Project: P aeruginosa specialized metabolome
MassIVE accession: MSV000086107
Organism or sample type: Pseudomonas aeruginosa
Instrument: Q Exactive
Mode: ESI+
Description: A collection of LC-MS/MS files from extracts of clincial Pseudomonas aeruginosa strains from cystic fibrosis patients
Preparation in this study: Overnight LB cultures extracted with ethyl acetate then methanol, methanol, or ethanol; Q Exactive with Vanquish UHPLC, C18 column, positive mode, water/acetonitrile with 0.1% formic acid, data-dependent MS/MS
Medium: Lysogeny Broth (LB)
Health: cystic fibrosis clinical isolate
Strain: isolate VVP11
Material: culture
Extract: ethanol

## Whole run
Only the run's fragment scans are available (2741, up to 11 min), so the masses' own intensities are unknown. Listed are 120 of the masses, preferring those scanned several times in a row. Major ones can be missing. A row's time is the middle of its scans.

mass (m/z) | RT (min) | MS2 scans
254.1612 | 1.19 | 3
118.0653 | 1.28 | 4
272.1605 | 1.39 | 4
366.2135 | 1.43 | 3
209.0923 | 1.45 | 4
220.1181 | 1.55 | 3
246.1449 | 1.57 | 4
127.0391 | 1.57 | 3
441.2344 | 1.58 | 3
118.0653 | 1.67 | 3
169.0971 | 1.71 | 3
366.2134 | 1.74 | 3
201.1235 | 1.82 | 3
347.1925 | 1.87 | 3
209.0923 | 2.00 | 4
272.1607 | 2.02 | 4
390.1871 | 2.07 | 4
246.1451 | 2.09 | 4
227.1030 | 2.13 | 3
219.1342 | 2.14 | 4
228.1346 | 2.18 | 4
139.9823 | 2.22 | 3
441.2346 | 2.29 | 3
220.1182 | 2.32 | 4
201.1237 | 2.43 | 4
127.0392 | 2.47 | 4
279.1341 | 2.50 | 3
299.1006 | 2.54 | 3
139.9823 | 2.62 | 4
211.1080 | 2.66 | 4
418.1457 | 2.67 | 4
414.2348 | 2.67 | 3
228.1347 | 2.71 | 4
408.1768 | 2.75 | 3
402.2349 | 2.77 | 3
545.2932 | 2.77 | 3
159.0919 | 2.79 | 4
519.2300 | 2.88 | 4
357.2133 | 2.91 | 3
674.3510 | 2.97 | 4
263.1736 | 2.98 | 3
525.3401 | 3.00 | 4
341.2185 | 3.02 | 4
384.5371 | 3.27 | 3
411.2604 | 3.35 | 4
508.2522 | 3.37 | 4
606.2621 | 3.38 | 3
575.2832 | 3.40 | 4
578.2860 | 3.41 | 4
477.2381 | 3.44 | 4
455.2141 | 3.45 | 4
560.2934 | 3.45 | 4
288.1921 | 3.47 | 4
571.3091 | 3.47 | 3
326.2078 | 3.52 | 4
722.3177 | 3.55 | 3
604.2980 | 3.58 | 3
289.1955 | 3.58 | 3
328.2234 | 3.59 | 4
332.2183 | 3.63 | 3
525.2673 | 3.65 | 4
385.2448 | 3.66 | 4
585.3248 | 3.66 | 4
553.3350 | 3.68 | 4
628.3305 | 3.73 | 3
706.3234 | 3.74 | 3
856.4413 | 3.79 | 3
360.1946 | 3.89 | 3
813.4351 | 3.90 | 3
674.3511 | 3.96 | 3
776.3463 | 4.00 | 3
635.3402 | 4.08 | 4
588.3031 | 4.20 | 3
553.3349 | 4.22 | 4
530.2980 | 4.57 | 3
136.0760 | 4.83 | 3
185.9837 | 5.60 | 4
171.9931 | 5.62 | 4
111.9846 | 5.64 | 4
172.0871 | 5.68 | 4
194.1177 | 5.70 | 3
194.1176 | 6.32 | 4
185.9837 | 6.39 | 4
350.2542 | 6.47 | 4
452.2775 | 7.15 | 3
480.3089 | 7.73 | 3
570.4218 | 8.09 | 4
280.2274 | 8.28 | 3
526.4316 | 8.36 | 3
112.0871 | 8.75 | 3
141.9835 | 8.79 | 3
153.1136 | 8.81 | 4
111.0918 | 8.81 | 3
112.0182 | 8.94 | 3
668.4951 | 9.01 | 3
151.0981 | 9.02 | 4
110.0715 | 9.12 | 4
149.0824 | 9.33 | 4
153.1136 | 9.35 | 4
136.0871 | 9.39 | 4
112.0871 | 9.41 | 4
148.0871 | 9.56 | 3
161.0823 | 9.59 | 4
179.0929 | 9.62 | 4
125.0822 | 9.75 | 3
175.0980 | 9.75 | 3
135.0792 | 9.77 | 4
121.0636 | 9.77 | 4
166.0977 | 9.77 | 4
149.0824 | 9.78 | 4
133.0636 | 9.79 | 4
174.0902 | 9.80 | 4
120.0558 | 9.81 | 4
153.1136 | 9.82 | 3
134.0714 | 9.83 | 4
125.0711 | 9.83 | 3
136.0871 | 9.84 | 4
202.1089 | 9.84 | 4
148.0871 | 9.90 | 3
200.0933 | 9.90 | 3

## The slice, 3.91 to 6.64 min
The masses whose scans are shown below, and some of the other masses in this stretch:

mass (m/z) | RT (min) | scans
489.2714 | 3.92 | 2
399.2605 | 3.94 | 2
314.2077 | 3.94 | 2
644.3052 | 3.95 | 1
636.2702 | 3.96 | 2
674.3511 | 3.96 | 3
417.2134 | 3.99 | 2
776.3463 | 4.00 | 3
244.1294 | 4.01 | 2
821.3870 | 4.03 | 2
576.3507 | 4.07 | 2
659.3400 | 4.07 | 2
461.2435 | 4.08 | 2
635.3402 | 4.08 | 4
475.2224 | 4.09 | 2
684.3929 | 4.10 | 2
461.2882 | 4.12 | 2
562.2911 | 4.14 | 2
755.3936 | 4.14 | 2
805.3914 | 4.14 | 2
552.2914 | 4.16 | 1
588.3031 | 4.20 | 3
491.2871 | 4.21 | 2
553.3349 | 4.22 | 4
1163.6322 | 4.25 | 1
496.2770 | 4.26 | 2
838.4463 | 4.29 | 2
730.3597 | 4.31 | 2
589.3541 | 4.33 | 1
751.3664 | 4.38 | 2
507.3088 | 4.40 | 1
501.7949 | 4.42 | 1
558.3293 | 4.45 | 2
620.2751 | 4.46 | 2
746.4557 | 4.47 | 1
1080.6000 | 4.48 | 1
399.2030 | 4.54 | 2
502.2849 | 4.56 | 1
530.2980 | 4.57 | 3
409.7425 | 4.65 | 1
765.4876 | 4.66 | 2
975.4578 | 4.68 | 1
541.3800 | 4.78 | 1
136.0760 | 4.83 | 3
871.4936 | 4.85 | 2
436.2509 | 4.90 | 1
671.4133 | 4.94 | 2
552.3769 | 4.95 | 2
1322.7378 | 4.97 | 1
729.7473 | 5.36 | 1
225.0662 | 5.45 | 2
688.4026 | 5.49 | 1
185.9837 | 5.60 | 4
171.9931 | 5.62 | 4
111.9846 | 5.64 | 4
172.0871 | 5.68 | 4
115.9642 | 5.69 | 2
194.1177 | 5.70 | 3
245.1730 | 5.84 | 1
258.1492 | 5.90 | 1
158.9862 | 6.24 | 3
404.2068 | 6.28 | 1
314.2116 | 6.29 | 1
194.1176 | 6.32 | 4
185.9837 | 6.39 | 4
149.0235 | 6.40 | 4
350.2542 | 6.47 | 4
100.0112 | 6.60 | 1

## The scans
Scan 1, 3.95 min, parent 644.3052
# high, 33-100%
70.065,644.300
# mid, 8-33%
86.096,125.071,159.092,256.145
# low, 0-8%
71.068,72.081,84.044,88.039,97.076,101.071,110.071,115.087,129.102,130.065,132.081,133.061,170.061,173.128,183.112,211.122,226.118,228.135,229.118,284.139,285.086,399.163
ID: Fragments with one fitting formula: 159.092 C10H11N2+, 130.065 C9H8N+, 125.071 C6H9N2O+, 97.076 C5H9N2+, 86.096 C5H12N+, 84.044 C4H6NO+, 72.081 C4H10N+, 70.065 C4H8N+. Commonly read as 159.092 (tryptophan immonium), 70.065 (proline immonium), though other structures fit.

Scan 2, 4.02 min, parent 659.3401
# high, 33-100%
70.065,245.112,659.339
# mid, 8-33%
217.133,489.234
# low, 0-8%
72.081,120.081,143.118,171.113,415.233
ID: [M+H]+ of C32H46N6O9; probably CC(NC(=O)C(N)C(C)C)C(=O)N1CCCC1C(=O)NC(Cc1ccccc1)C(=O)N1CCCC1C(=O)NC(CCC(=O)O)C(=O)O or a near isomer. Confidence 0.74. Class: Carboxylic acids and derivatives.
Peak formulas, by exact mass:
70.065: C4H8N+
72.081: C4H10N+
120.081: C8H10N+
217.133: C13H17N2O+
245.112: C10H17N2O5+
489.234: C24H33N4O7+
659.339: C32H47N6O9+ (precursor)

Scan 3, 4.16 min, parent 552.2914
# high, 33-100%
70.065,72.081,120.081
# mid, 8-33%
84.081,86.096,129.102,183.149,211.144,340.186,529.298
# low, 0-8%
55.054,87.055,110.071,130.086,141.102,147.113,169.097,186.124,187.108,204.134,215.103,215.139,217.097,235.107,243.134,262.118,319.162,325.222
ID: Formula candidates: C27H42N3O9+, score 0.30. Fragments with one fitting formula: 169.097 C8H13N2O2+, 129.102 C6H13N2O+, 120.081 C8H10N+, 86.096 C5H12N+, 84.081 C5H10N+, 72.081 C4H10N+, 70.065 C4H8N+, 55.054 C4H7+. Commonly read as 120.081 (phenylalanine immonium), 86.096 (leucine or isoleucine immonium), 84.081 (lysine or pipecolate immonium), though other structures fit.

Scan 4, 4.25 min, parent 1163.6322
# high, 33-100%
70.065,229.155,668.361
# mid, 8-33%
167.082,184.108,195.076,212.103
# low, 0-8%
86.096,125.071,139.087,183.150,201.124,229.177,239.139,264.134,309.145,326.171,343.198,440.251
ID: Fragments with one fitting formula: 167.082 C8H11N2O2+, 125.071 C6H9N2O+, 86.096 C5H12N+, 70.065 C4H8N+. Commonly read as 70.065 (proline immonium), though other structures fit.

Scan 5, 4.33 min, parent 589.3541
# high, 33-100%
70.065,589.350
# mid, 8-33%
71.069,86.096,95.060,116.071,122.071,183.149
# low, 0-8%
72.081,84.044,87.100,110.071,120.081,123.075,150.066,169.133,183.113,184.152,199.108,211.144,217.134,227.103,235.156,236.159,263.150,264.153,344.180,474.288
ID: Tentative composition C29H46N7O6+. The selected precursor is its M+1 isotope peak. Confidence 0.72.

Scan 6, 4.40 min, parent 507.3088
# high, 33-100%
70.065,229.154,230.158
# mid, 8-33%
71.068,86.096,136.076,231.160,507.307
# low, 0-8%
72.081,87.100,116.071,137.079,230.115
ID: Fragments with one fitting formula: 136.076 C8H10NO+, 86.096 C5H12N+, 70.065 C4H8N+. Commonly read as 136.076 (tyrosine immonium), 86.096 (leucine or isoleucine immonium), 70.065 (proline immonium), though other structures fit.

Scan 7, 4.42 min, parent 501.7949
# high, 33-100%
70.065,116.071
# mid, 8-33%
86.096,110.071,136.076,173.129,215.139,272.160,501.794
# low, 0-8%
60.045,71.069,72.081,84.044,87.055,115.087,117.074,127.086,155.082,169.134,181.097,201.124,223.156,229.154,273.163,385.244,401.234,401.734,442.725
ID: Fragments with one fitting formula: 173.129 C8H17N2O2+, 169.134 C9H17N2O+, 136.076 C8H10NO+, 127.086 C6H11N2O+, 116.071 C5H10NO2+, 110.071 C5H8N3+, 86.096 C5H12N+, 72.081 C4H10N+, 70.065 C4H8N+. Commonly read as 110.071 (histidine immonium), 86.096 (leucine or isoleucine immonium), 70.065 (proline immonium), though other structures fit.

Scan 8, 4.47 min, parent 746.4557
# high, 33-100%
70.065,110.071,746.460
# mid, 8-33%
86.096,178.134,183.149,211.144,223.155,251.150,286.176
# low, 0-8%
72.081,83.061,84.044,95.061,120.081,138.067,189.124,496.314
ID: Formula candidates: C35H64N5O12+, score 0.67. Top candidate: [M+H]+ of C35H63N5O12. Assuming C35H64N5O12+: assigned ions: 286.176 C13H24N3O4+, 251.150 C12H19N4O2+, 223.155 C11H19N4O+, 211.144 C11H19N2O2+, 189.124 C8H17N2O3+, 183.149 C10H19N2O+, 178.134 C10H16N3+, 138.067 C6H8N3O+, 110.071 C5H8N3+, 95.061 C5H7N2+, 86.096 C5H12N+, 72.081 C4H10N+, 70.065 C4H8N+.

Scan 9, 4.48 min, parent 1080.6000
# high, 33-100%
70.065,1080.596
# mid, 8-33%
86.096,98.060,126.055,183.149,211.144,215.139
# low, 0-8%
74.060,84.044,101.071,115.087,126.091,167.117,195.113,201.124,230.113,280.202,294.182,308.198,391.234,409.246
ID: Fragments with one fitting formula: 167.117 C9H15N2O+, 126.091 C7H12NO+, 126.055 C6H8NO2+, 98.060 C5H8NO+, 86.096 C5H12N+, 70.065 C4H8N+. Commonly read as 86.096 (leucine or isoleucine immonium), 70.065 (proline immonium), though other structures fit.

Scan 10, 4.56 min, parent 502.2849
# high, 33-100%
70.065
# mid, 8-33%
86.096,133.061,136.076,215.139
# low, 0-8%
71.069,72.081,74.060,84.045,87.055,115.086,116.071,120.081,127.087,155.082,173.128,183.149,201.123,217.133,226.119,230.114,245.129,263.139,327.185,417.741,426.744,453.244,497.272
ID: Formula candidates: C20H41N5NaO8+, score 0.09. Fragments with one fitting formula: 173.128 C8H17N2O2+, 155.082 C7H11N2O2+, 136.076 C8H10NO+, 116.071 C5H10NO2+, 86.096 C5H12N+, 72.081 C4H10N+, 70.065 C4H8N+. Commonly read as 86.096 (leucine or isoleucine immonium), 70.065 (proline immonium), though other structures fit.

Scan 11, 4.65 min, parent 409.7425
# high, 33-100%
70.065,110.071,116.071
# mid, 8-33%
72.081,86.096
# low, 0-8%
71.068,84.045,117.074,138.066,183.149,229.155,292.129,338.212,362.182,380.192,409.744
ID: Fragments with one fitting formula: 116.071 C5H10NO2+, 110.071 C5H8N3+, 86.096 C5H12N+, 72.081 C4H10N+, 70.065 C4H8N+. Commonly read as 110.071 (histidine immonium), 86.096 (leucine or isoleucine immonium), 70.065 (proline immonium), though other structures fit.

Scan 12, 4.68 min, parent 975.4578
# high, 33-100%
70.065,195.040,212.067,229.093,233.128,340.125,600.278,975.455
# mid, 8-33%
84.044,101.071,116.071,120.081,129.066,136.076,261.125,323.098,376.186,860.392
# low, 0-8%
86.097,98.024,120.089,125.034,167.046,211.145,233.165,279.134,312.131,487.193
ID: Ion C47H63N10O13+, likely [M+H]+ of C47H62N10O13; structure open. Confidence 0.84. Class: Polypeptides.
Peak formulas, by exact mass:
70.065: C4H8N+
84.044: C4H6NO+
86.097: C5H12N+
98.024: C4H4NO2+
101.071: C4H9N2O+
116.071: C5H10NO2+
120.081: C8H10N+
129.066: C5H9N2O2+
136.076: C8H10NO+
195.040: C8H7N2O4+
212.067: C8H10N3O4+
229.093: C8H13N4O4+
233.128: C13H17N2O2+
279.134: C14H19N2O4+
323.098: C13H15N4O6+
376.186: C19H26N3O5+
860.392: C42H54N9O11+
975.455: C47H63N10O13+ (precursor)

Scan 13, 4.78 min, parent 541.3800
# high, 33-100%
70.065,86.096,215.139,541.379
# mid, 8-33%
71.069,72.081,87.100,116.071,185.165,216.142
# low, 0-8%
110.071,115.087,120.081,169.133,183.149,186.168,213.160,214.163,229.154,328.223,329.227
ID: Ion C27H50N5O6+, likely [M+H]+ of C27H49N5O6; structure open. The selected precursor is its M+1 isotope peak. Confidence 0.89.

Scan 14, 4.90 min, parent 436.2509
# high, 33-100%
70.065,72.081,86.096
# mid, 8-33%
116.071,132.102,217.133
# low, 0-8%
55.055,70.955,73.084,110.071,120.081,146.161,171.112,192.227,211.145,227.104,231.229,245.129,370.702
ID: Fragments with one fitting formula: 132.102 C6H14NO2+, 120.081 C8H10N+, 116.071 C5H10NO2+, 86.096 C5H12N+, 72.081 C4H10N+, 70.065 C4H8N+, 55.055 C4H7+. Commonly read as 86.096 (leucine or isoleucine immonium), 70.065 (proline immonium), though other structures fit.

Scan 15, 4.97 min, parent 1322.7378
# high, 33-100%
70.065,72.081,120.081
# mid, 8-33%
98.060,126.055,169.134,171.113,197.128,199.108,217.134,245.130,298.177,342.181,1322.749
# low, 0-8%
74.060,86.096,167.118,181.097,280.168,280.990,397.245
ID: Fragments with one fitting formula: 171.113 C8H15N2O2+, 169.134 C9H17N2O+, 126.055 C6H8NO2+, 120.081 C8H10N+, 98.060 C5H8NO+, 86.096 C5H12N+, 74.060 C3H8NO+, 72.081 C4H10N+, 70.065 C4H8N+. Commonly read as 120.081 (phenylalanine immonium), 70.065 (proline immonium), though other structures fit.

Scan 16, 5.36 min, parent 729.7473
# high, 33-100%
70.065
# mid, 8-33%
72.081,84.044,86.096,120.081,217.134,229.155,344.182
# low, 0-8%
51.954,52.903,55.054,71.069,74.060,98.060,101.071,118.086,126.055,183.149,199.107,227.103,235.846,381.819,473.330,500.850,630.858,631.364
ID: Fragments with one fitting formula: 120.081 C8H10N+, 98.060 C5H8NO+, 86.096 C5H12N+, 84.044 C4H6NO+, 72.081 C4H10N+, 70.065 C4H8N+, 55.054 C4H7+. Commonly read as 120.081 (phenylalanine immonium), 86.096 (leucine or isoleucine immonium), 70.065 (proline immonium), though other structures fit.

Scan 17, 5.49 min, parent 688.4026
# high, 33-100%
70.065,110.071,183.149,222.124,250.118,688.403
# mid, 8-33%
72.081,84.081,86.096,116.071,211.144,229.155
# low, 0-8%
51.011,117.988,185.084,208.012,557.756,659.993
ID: Fragments with one fitting formula: 116.071 C5H10NO2+, 110.071 C5H8N3+, 86.096 C5H12N+, 84.081 C5H10N+, 72.081 C4H10N+, 70.065 C4H8N+. Commonly read as 110.071 (histidine immonium), 86.096 (leucine or isoleucine immonium), 70.065 (proline immonium), though other structures fit.

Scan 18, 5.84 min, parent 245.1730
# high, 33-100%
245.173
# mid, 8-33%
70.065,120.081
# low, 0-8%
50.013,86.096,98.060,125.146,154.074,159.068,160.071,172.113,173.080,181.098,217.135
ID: Fragments with one fitting formula: 120.081 C8H10N+, 86.096 C5H12N+, 70.065 C4H8N+. Commonly read as 120.081 (phenylalanine immonium), 70.065 (proline immonium), though other structures fit.

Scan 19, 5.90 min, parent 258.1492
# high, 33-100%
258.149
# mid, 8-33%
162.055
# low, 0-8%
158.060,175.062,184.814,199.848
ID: Ion C16H20NO2+, likely [M+H]+ of C16H19NO2; structure open. Confidence 0.79.
Peak formulas, by exact mass:
158.060: C10H8NO+
162.055: C9H8NO2+ loss of C7H12
175.062: C10H9NO2+•
258.149: C16H20NO2+ (precursor)

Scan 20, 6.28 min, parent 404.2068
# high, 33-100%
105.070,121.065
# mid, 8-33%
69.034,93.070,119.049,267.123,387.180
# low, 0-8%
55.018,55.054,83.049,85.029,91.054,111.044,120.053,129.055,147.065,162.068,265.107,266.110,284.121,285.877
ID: Ion C22H30NO6+, likely [M+NH4]+ of C22H26O6; structure open. Confidence 0.97.
Peak formulas, by exact mass:
69.034: C4H5O+
83.049: C5H7O+
93.070: C7H9+
105.070: C8H9+
111.044: C6H7O2+
119.049: C8H7O+
121.065: C8H9O+
147.065: C6H11O4+
267.123: C14H19O5+
387.180: C22H27O6+ loss of NH3
Structure candidates for C22H26O6 [M+NH4]+, most likely first:
Cc1ccc(C2OC3COC(c4ccc(C)cc4)OC3C(C(O)CO)O2)cc1, p=47%
Cc1cccc(C2OC3COC(c4cccc(C)c4)OC3C(C(O)CO)O2)c1, p=6%
Cc1ccccc1C1OC2COC(c3ccccc3C)OC2C(C(O)CO)O1, p=5%
Cc1ccc(C2OCC(C3OC(c4ccc(C)cc4)OC3C(O)CO)O2)cc1, p=4%
something else, p=38%

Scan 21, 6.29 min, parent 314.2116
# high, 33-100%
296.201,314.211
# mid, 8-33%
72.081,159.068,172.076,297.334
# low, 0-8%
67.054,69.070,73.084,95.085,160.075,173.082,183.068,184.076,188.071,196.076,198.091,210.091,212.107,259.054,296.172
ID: Ion C20H28NO2+, likely [M+H]+ of C20H27NO2; structure open. Confidence 0.86. Class: Quinolines and derivatives.
Peak formulas, by exact mass:
67.054: C5H7+
69.070: C5H9+
72.081: C4H10N+
95.085: C7H11+
159.068: C10H9NO+•
160.075: C10H10NO+
172.076: C11H10NO+
184.076: C12H10NO+
188.071: C11H10NO2+
212.107: C14H14NO+
296.201: C20H26NO+ loss of H2O
314.211: C20H28NO2+ (precursor)

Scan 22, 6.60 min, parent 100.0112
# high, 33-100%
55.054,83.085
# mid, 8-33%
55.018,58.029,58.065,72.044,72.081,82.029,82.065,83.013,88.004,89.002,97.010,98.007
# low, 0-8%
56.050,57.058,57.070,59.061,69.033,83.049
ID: Unassigned.

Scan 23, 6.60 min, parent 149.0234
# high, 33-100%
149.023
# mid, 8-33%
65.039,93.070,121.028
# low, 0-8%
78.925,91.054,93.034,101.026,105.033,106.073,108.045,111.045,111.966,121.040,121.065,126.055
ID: Composition C8H5O3+; not identified further.

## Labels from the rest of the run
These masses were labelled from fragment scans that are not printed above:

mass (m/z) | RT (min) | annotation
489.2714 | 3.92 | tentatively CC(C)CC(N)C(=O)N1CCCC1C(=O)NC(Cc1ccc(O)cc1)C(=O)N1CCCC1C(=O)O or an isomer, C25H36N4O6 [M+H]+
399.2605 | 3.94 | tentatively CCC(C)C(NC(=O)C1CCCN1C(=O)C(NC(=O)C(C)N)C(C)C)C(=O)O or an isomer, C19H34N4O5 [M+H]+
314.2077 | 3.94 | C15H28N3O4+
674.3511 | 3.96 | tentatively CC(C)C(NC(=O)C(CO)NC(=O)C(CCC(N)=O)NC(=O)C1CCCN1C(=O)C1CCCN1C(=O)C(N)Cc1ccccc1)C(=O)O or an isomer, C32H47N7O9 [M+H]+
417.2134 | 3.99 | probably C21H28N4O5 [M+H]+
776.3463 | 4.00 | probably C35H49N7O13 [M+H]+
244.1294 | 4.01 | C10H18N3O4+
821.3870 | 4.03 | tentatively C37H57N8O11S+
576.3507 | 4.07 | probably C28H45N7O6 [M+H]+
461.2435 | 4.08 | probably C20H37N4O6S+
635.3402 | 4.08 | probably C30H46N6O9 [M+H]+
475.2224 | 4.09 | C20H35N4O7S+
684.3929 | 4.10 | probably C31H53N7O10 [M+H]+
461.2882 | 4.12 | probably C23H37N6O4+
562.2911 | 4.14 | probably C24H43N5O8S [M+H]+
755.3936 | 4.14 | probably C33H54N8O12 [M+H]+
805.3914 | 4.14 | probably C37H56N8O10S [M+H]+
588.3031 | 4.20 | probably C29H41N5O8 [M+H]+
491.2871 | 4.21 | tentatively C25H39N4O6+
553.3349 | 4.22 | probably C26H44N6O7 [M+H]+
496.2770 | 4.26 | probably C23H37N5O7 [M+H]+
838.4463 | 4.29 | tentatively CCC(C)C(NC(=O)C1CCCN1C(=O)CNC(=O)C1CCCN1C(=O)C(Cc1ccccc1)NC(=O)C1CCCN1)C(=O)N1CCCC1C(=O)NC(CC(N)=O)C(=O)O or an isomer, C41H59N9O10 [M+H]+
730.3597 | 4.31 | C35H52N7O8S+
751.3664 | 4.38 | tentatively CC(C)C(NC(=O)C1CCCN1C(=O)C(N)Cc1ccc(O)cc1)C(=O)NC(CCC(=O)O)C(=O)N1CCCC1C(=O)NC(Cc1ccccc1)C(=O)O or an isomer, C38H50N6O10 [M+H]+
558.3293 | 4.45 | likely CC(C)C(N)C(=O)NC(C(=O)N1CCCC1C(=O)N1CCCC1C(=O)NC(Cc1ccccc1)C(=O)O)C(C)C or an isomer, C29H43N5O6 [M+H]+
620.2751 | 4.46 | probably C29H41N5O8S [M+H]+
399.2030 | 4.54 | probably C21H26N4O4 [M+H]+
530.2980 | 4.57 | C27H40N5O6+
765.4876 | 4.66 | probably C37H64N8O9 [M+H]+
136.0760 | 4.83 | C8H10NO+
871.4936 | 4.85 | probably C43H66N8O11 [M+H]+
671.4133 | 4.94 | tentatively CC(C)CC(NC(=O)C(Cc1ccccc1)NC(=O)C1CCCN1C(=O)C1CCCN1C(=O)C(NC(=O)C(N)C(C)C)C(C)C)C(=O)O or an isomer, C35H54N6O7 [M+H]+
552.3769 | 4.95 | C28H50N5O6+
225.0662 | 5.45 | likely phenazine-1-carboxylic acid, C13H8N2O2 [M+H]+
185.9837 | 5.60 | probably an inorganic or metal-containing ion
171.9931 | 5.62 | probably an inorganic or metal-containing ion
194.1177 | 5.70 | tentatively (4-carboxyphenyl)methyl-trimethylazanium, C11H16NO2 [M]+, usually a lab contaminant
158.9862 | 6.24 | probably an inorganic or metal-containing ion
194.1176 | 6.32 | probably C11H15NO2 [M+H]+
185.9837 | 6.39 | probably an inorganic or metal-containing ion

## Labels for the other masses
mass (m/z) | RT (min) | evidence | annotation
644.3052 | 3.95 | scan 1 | not assigned
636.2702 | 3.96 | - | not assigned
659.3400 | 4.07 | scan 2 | likely CC(NC(=O)C(N)C(C)C)C(=O)N1CCCC1C(=O)NC(Cc1ccccc1)C(=O)N1CCCC1C(=O)NC(CCC(=O)O)C(=O)O or an isomer, C32H46N6O9 [M+H]+
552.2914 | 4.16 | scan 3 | not assigned
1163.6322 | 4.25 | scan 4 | not assigned
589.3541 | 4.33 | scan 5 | perhaps an isotope peak of C29H46N7O6+
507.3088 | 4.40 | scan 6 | not assigned
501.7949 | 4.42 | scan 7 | not assigned
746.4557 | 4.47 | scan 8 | not assigned
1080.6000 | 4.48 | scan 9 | not assigned
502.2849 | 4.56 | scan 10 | not assigned
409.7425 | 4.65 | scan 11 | not assigned
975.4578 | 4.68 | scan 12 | probably C47H62N10O13 [M+H]+
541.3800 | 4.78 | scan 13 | perhaps an isotope peak of C27H50N5O6+
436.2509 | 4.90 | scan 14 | not assigned
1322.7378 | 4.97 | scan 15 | not assigned
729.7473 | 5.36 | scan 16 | not assigned
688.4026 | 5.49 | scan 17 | not assigned
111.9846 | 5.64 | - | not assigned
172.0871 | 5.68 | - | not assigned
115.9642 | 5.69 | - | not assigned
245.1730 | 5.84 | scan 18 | not assigned
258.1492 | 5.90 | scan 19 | probably C16H19NO2 [M+H]+
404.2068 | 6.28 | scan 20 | probably C22H26O6 [M+NH4]+
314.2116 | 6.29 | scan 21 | probably C20H27NO2 [M+H]+
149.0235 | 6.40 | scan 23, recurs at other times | probably C8H5O3+ (perhaps background, or a peak's tail)
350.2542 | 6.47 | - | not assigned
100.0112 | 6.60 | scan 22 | not assigned